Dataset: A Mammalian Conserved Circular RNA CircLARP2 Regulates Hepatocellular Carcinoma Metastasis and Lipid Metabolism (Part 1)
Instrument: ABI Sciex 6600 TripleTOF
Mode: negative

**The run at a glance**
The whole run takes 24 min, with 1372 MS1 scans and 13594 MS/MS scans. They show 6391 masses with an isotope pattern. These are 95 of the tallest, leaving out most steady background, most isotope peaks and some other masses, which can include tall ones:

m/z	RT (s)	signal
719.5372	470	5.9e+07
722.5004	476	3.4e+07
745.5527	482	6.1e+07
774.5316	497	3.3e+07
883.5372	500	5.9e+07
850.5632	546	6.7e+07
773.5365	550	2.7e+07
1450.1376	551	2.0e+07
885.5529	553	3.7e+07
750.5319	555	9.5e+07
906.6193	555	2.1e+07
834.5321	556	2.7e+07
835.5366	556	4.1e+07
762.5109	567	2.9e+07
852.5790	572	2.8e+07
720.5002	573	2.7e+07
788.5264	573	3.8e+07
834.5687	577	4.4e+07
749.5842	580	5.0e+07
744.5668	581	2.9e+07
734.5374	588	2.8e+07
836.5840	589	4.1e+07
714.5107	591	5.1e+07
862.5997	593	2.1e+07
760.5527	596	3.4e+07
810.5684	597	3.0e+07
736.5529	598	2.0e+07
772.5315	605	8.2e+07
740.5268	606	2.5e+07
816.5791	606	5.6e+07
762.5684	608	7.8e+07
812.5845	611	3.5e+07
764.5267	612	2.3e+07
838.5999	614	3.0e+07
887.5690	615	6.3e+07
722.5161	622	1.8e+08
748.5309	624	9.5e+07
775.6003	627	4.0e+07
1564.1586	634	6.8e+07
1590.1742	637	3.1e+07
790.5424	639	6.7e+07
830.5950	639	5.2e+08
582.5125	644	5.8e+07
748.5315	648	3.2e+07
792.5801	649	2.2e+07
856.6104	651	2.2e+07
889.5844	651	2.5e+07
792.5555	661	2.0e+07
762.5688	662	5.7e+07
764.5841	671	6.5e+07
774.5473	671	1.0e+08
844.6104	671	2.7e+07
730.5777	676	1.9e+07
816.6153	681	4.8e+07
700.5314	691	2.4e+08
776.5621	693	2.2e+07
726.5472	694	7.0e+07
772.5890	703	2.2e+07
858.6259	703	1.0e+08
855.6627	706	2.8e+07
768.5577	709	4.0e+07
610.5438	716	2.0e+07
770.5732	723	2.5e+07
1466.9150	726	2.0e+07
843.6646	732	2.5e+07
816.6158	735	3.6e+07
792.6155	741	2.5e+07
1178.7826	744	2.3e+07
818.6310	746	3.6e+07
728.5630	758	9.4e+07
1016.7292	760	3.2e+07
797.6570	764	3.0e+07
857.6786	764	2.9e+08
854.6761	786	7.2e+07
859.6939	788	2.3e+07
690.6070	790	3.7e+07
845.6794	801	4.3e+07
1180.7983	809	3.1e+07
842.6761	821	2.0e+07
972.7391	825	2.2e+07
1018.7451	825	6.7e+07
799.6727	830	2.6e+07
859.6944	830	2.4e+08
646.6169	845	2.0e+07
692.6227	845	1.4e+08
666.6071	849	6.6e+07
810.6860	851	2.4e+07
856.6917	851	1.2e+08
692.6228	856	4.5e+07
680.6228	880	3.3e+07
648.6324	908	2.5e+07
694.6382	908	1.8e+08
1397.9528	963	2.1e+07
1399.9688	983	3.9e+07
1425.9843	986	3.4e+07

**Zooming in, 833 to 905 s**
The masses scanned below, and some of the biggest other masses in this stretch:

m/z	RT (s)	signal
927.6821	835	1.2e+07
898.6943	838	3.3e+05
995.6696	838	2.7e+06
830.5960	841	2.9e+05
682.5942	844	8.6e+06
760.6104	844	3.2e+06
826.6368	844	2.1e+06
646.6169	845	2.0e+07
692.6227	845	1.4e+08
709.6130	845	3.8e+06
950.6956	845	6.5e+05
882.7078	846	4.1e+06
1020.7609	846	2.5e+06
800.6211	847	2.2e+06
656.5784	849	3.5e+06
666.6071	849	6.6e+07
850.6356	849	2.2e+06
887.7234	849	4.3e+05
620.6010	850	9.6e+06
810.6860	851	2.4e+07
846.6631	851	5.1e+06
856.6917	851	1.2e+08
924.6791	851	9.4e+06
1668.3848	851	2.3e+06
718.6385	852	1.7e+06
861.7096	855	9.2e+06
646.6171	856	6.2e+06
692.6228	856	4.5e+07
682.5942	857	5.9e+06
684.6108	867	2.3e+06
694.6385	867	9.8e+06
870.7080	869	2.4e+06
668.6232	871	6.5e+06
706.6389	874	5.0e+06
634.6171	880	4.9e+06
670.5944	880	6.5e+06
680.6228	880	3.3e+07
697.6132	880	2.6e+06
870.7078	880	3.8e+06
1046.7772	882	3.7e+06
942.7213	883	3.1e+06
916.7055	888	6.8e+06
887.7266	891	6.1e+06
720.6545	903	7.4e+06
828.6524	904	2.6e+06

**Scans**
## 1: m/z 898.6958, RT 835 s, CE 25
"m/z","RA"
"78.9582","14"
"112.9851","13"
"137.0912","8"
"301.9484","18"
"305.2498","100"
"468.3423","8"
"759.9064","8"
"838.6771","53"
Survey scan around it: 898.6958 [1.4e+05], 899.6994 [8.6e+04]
A weak lead: PC O-42:3, C50H96NO7P, [M+HCOO]-.
Peak formulas, by exact mass:
- 305.2498: C20H33O2-

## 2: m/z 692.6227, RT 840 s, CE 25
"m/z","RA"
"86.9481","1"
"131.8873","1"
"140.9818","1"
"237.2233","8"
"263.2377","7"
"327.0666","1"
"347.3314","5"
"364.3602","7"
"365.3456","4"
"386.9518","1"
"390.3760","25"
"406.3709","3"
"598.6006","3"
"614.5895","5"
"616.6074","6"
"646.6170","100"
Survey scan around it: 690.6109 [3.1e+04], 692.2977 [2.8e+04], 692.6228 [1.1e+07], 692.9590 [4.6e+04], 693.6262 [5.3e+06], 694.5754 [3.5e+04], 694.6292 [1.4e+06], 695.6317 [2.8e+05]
Ion formula C43H82NO5-; adduct and structure open.
Peak formulas, by exact mass:
- 237.2233: C16H29O-
- 364.3602: C24H46NO-
- 390.3760: C26H48NO-
- 614.5895: C41H76NO2- (C2H6O3 lost)
- 616.6074: C41H78NO2- (C2H4O3 lost)
- 646.6170: C42H80NO3- (CH2O2 lost)

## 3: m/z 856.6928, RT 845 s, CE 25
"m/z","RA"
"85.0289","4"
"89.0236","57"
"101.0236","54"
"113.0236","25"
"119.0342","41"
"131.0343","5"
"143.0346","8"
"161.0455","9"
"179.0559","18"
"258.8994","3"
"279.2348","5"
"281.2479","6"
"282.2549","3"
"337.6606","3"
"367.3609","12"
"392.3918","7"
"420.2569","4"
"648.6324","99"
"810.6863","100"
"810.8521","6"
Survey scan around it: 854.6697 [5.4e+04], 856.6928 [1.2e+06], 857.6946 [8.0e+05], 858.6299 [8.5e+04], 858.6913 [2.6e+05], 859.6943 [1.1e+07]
Ion formula C49H94NO10-; adduct and structure open.
Peak formulas, by exact mass:
- 143.0346: C6H7O4-
- 161.0455: C6H9O5-
- 179.0559: C6H11O6-
- 279.2348: C18H31O2-
- 392.3918: C26H50NO-
- 648.6324: C42H82NO3-
- 810.6863: C48H92NO8- (CH2O2 lost)

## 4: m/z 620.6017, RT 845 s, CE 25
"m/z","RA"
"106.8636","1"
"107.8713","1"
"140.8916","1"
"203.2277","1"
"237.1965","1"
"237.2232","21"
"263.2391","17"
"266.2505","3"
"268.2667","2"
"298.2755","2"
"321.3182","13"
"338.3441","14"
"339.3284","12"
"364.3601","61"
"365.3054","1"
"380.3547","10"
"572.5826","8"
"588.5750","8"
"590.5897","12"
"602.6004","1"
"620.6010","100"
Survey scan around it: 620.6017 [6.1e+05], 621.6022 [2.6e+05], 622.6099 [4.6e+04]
Level 3: C40H79NO3 | [M-H]- | Cer 40:1;O2 or isomer.
Peak formulas, by exact mass:
- 237.2232: C16H29O-
- 263.2391: C18H31O-
- 298.2755: C18H36NO2-
- 321.3182: C22H41O-
- 338.3441: C22H44NO-
- 339.3284: C22H43O2-
- 364.3601: C24H46NO-
- 380.3547: C24H46NO2-
- 588.5750: C39H74NO2- (CH4O lost)
- 590.5897: C39H76NO2- (CH2O lost)
- 620.6010: precursor

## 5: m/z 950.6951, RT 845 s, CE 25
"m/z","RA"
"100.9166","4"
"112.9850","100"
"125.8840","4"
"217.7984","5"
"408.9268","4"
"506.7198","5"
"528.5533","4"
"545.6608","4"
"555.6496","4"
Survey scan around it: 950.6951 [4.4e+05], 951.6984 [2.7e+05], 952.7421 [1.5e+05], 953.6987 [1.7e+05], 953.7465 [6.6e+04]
Probably HexCer 44:2;O2, C50H95NO8, as [M+CF3COO]-. Another ion of the same compound would help confirm this.
Peak formulas, by exact mass:
- 112.9850: C2F3O2-

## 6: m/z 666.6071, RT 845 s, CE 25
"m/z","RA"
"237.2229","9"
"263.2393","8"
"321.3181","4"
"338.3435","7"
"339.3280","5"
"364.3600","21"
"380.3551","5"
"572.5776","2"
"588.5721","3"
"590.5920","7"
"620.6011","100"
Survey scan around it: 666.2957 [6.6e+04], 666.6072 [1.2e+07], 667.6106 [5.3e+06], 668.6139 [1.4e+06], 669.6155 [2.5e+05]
Comes out with scan 4, and the two masses fit one molecule, C40H79NO3, as [M-H]- there and [M+HCOO]- here. The ion is then C41H80NO5-.
Peak formulas, by exact mass:
- 237.2229: C16H29O-
- 263.2393: C18H31O-
- 338.3435: C22H44NO-
- 339.3280: C22H43O2-
- 364.3600: C24H46NO-
- 380.3551: C24H46NO2-
- 620.6011: C40H78NO3- (CH2O2 lost)

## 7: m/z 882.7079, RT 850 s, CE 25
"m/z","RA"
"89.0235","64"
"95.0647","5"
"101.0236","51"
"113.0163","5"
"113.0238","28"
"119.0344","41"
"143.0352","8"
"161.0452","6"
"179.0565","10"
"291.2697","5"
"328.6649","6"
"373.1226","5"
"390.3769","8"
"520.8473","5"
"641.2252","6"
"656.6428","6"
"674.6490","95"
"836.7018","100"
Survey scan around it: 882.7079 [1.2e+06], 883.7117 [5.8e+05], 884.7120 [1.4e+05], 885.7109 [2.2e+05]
Appears at about the same time as scan 5, and the two masses fit one molecule, C50H95NO8, as [M+CF3COO]- there and [M+HCOO]- here. So this ion is probably C51H96NO10-.
Peak formulas, by exact mass:
- 113.0238: C5H5O3-
- 119.0344: C4H7O4-
- 143.0352: C6H7O4-
- 161.0452: C6H9O5-
- 179.0565: C6H11O6-
- 291.2697: C20H35O-
- 674.6490: C44H84NO3-
- 836.7018: C50H94NO8- (CH2O2 lost)

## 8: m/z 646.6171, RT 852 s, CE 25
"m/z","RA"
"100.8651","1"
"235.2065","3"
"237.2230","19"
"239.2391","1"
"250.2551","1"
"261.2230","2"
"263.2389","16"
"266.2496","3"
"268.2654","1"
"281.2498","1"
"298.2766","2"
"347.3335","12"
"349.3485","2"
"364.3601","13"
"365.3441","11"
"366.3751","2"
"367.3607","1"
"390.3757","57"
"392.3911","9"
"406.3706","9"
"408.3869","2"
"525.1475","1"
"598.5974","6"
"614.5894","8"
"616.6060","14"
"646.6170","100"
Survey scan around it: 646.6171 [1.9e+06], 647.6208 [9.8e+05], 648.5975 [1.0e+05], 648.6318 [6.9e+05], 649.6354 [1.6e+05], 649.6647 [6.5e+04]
Appears at about the same time as scan 2, and together they fit one molecule, C42H81NO3, as [M+HCOO]- there and [M-H]- here. The ion is then C42H80NO3-.
Peak formulas, by exact mass:
- 237.2230: C16H29O-
- 263.2389: C18H31O-
- 266.2496: C17H32NO-
- 347.3335: C24H43O-
- 364.3601: C24H46NO-
- 365.3441: C24H45O2-
- 390.3757: C26H48NO-
- 392.3911: C26H50NO-
- 406.3706: C26H48NO2-
- 614.5894: C41H76NO2- (CH4O lost)
- 616.6060: C41H78NO2- (CH2O lost)
- 646.6170: precursor

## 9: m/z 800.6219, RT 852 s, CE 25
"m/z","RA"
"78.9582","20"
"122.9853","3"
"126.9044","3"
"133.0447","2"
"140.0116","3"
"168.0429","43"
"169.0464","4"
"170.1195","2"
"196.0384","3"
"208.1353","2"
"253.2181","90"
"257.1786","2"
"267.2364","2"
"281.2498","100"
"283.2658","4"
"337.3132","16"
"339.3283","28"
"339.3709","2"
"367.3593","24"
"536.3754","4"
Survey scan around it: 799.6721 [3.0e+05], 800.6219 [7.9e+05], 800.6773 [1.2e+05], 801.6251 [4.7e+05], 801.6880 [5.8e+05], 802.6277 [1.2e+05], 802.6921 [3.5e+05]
Level 3: PE 40:1 | C45H88NO8P | [M-H]-. Only the total of carbons and double bonds is known.
Peak formulas, by exact mass:
- 168.0429: C4H11NO4P-
- 253.2181: C16H29O2-
- 281.2498: C18H33O2-
- 283.2658: C18H35O2-
- 337.3132: C22H41O2-
- 339.3283: C22H43O2-
- 367.3593: C24H47O2-

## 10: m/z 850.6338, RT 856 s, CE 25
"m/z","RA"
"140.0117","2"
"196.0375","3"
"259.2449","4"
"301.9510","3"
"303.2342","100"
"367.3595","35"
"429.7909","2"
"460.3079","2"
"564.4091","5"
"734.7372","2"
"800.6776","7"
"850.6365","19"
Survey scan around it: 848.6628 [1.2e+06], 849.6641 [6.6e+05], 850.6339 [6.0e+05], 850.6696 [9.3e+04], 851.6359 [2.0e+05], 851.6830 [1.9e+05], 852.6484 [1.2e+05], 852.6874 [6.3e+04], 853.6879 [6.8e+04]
PE 20:4_24:0, C49H90NO8P, [M-H]-; phosphatidylethanolamine by its class-specific fragments.
Peak formulas, by exact mass:
- 259.2449: C19H31-
- 303.2342: C20H31O2-
- 367.3595: C24H47O2-
- 850.6365: precursor

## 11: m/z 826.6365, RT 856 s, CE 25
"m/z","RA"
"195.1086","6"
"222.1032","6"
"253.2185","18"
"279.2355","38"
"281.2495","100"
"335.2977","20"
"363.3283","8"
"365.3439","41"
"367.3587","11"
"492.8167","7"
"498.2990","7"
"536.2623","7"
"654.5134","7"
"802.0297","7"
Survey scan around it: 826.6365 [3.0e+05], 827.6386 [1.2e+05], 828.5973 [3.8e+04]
Ion formula C47H89NO8P-; adduct and structure open.
Peak formulas, by exact mass:
- 253.2185: C16H29O2-
- 281.2495: C18H33O2-
- 363.3283: C24H43O2-
- 365.3439: C24H45O2-
- 367.3587: C24H47O2-

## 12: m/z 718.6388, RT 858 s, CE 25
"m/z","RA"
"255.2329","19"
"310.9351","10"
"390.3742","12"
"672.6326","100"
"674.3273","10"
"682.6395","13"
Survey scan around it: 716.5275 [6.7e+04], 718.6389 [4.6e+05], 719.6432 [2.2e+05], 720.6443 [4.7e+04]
Ion formula C45H84NO5-; adduct and structure open.
Peak formulas, by exact mass:
- 255.2329: C16H31O2-
- 390.3742: C26H48NO-
- 672.6326: C44H82NO3- (CH2O2 lost)

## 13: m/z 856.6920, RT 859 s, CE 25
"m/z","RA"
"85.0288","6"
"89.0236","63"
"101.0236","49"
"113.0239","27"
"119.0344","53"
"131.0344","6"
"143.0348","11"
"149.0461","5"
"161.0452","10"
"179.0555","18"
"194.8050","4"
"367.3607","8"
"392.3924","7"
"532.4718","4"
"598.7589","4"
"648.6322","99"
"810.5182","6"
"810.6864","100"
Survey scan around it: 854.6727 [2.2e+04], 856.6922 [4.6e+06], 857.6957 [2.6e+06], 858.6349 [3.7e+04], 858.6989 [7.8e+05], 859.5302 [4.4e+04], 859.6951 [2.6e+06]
Ion formula C49H94NO10-; adduct and structure open.
Peak formulas, by exact mass:
- 85.0288: C4H5O2-
- 113.0239: C5H5O3-
- 119.0344: C4H7O4-
- 131.0344: C5H7O4-
- 143.0348: C6H7O4-
- 149.0461: C5H9O5-
- 161.0452: C6H9O5-
- 648.6322: C42H82NO3-
- 810.6864: C48H92NO8- (CH2O2 lost)

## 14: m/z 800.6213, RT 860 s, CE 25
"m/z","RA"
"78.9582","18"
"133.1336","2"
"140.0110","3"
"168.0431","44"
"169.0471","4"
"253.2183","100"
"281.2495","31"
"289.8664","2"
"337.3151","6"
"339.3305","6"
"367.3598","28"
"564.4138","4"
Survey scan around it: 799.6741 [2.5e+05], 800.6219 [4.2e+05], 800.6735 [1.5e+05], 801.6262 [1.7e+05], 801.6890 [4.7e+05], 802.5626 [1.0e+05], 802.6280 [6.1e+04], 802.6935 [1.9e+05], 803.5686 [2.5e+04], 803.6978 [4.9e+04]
The fragments point to phosphatidylethanolamine: PE 16:1_24:0, C45H88NO8P, [M-H]-. Double-bond positions are not determined.
Peak formulas, by exact mass:
- 168.0431: C4H11NO4P-
- 253.2183: C16H29O2-
- 281.2495: C18H33O2-
- 367.3598: C24H47O2-

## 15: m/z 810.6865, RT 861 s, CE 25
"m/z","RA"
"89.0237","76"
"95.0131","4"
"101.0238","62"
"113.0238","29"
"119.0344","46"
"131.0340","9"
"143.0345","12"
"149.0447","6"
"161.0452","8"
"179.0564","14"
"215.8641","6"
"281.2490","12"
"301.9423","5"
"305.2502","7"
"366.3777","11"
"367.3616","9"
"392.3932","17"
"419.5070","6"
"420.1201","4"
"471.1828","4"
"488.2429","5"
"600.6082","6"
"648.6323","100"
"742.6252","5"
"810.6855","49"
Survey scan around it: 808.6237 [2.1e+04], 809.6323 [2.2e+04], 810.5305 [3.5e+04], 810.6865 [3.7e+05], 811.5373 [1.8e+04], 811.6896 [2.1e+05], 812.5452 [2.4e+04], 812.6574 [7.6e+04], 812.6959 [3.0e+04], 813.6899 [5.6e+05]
This mass peaks at the same time as that of scan 3, and together they fit one molecule, C48H93NO8, as [M+HCOO]- there and [M-H]- here. [M-H]- of HexCer 42:1;O2, C48H93NO8.
Peak formulas, by exact mass:
- 101.0238: C4H5O3-
- 119.0344: C4H7O4-
- 143.0345: C6H7O4-
- 161.0452: C6H9O5-
- 179.0564: C6H11O6-
- 281.2490: C18H33O2-
- 305.2502: C20H33O2-
- 648.6323: C42H82NO3- (C6H10O5 lost)
- 810.6855: precursor

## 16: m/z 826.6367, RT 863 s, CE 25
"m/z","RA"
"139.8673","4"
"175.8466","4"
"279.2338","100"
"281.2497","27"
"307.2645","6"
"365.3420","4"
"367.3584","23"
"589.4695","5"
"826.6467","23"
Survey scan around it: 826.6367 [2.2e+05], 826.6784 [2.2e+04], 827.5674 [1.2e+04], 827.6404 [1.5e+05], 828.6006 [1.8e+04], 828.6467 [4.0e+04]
Ion formula C47H89NO8P-; adduct and structure open.
Peak formulas, by exact mass:
- 279.2338: C18H31O2-
- 281.2497: C18H33O2-
- 307.2645: C20H35O2-
- 367.3584: C24H47O2-

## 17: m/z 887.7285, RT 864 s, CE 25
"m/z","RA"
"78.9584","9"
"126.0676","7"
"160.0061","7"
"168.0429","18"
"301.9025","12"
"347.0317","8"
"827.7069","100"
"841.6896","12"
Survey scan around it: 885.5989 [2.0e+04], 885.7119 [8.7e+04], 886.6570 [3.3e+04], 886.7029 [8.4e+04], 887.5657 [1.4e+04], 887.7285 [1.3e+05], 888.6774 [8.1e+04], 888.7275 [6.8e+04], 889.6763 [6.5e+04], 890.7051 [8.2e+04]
sphingomyelin; SM 44:1;O2; C49H99N2O6P; [M+HCOO]-. Only the total of carbons and double bonds is known.
Peak formulas, by exact mass:
- 78.9584: O3P-
- 168.0429: C4H11NO4P-

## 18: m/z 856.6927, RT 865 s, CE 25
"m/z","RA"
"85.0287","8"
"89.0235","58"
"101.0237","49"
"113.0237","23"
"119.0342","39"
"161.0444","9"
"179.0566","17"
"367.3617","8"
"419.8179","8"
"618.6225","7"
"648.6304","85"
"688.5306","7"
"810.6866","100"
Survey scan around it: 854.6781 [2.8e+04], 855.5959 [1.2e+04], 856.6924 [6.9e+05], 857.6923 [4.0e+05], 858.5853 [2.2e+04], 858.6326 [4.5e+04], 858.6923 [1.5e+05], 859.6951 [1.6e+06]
Comes out with scan 15, and together they fit one molecule, C48H93NO8, as [M-H]- there and [M+HCOO]- here. The ion is then C49H94NO10-.
Peak formulas, by exact mass:
- 179.0566: C6H11O6-
- 618.6225: C41H80NO2-
- 648.6304: C42H82NO3-
- 810.6866: C48H92NO8- (CH2O2 lost)

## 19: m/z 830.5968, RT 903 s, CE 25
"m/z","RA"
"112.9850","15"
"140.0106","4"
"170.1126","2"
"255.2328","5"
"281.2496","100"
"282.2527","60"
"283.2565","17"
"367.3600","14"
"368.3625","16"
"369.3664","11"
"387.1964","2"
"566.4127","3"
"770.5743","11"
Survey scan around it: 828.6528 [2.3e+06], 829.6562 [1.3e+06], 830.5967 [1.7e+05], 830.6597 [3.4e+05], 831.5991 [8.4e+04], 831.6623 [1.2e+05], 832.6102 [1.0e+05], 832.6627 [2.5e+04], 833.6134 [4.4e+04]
Ion C45H85NO10P-, likely [M+HCOO]- of C44H84NO8P; structure open. The spectrum may be mixed.
Peak formulas, by exact mass:
- 255.2328: C16H31O2-
- 281.2496: C18H33O2-
- 367.3600: C24H47O2-
- 770.5743: C43H81NO8P- (C2H4O2 lost)

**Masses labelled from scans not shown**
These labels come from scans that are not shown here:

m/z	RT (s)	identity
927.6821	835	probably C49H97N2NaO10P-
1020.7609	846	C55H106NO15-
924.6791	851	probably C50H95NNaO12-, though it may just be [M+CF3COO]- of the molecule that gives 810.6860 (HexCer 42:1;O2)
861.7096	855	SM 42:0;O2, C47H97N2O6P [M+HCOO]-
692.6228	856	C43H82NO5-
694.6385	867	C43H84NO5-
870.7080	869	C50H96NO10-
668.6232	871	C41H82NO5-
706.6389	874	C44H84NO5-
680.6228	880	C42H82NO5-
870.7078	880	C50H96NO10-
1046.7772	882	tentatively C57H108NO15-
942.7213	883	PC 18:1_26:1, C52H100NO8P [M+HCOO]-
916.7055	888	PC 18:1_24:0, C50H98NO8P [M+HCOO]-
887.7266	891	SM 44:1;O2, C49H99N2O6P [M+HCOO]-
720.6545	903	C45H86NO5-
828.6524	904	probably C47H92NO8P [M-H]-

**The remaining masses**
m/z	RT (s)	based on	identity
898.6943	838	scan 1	tentatively PC O-42:3, C50H96NO7P [M+HCOO]-
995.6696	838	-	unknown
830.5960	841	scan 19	probably C44H84NO8P [M+HCOO]- (the spectrum may be mixed)
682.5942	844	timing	probably [M+Cl]- of the molecule that gives 692.6227 (C42H81NO3)
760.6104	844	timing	probably [M+HCOO+HCOONa]- of the molecule that gives 692.6227 (C42H81NO3)
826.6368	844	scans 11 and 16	C47H89NO8P-
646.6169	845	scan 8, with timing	probably [M-H]- of the molecule that gives 692.6227 (C42H81NO3)
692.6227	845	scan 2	C43H82NO5-, which with 646.6169, 682.5942, 709.6130 and 760.6104 fits [M+HCOO]- of C42H81NO3
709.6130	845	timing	probably [M+NO3]- of the molecule that gives 692.6227 (C42H81NO3)
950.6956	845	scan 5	likely HexCer 44:2;O2, C50H95NO8 [M+CF3COO]-
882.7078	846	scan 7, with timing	probably [M+HCOO]- of the molecule that gives 950.6956 (likely HexCer 44:2;O2)
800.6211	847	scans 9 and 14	PE 40:1, C45H88NO8P [M-H]-
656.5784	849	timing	probably [M+Cl]- of the molecule that gives 620.6010 (tentatively Cer 40:1;O2 or an isomer)
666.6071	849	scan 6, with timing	probably [M+HCOO]- of the molecule that gives 620.6010 (tentatively Cer 40:1;O2 or an isomer)
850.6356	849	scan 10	PE 20:4_24:0, C49H90NO8P [M-H]-
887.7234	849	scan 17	SM 44:1;O2, C49H99N2O6P [M+HCOO]-
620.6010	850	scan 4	tentatively Cer 40:1;O2 or an isomer, C40H79NO3 [M-H]-
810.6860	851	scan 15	HexCer 42:1;O2, C48H93NO8 [M-H]-
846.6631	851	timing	probably [M+Cl]- of the molecule that gives 810.6860 (HexCer 42:1;O2)
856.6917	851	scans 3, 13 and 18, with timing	probably [M+HCOO]- of the molecule that gives 810.6860 (HexCer 42:1;O2)
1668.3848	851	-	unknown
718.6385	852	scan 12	C45H84NO5-
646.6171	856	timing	probably [M-H]- of the molecule that gives 692.6228 (C42H81NO3)
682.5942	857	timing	probably [M+Cl]- of the molecule that gives 692.6228 (C42H81NO3)
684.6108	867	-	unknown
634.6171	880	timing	probably [M-H]- of the molecule that gives 680.6228 (C41H81NO3)
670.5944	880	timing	probably [M+Cl]- of the molecule that gives 680.6228 (C41H81NO3)
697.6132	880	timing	probably [M+NO3]- of the molecule that gives 680.6228 (C41H81NO3)

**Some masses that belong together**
- At 845 s, 2 masses probably come from one molecule, likely HexCer 44:2;O2 (C50H95NO8): 950.6956 [M+CF3COO]- and 882.7078 [M+HCOO]-.
- At 845 s, 5 masses probably come from one molecule, C42H81NO3: 692.6227 [M+HCOO]-, 646.6169 [M-H]-, 682.5942 [M+Cl]-, 709.6130 [M+NO3]- and 760.6104 [M+HCOO+HCOONa]-.
- At 850 s, 3 masses probably come from one molecule, tentatively Cer 40:1;O2 or an isomer (C40H79NO3): 620.6010 [M-H]-, 666.6071 [M+HCOO]- and 656.5784 [M+Cl]-.
- At 851 s, 3 masses probably come from one molecule, HexCer 42:1;O2 (C48H93NO8): 810.6860 [M-H]-, 856.6917 [M+HCOO]- and 846.6631 [M+Cl]-.
- At 856 s, 3 masses probably come from one molecule, C42H81NO3: 692.6228 [M+HCOO]-, 646.6171 [M-H]- and 682.5942 [M+Cl]-.
- At 880 s, 4 masses probably come from one molecule, C41H81NO3: 680.6228 [M+HCOO]-, 634.6171 [M-H]-, 670.5944 [M+Cl]- and 697.6132 [M+NO3]-.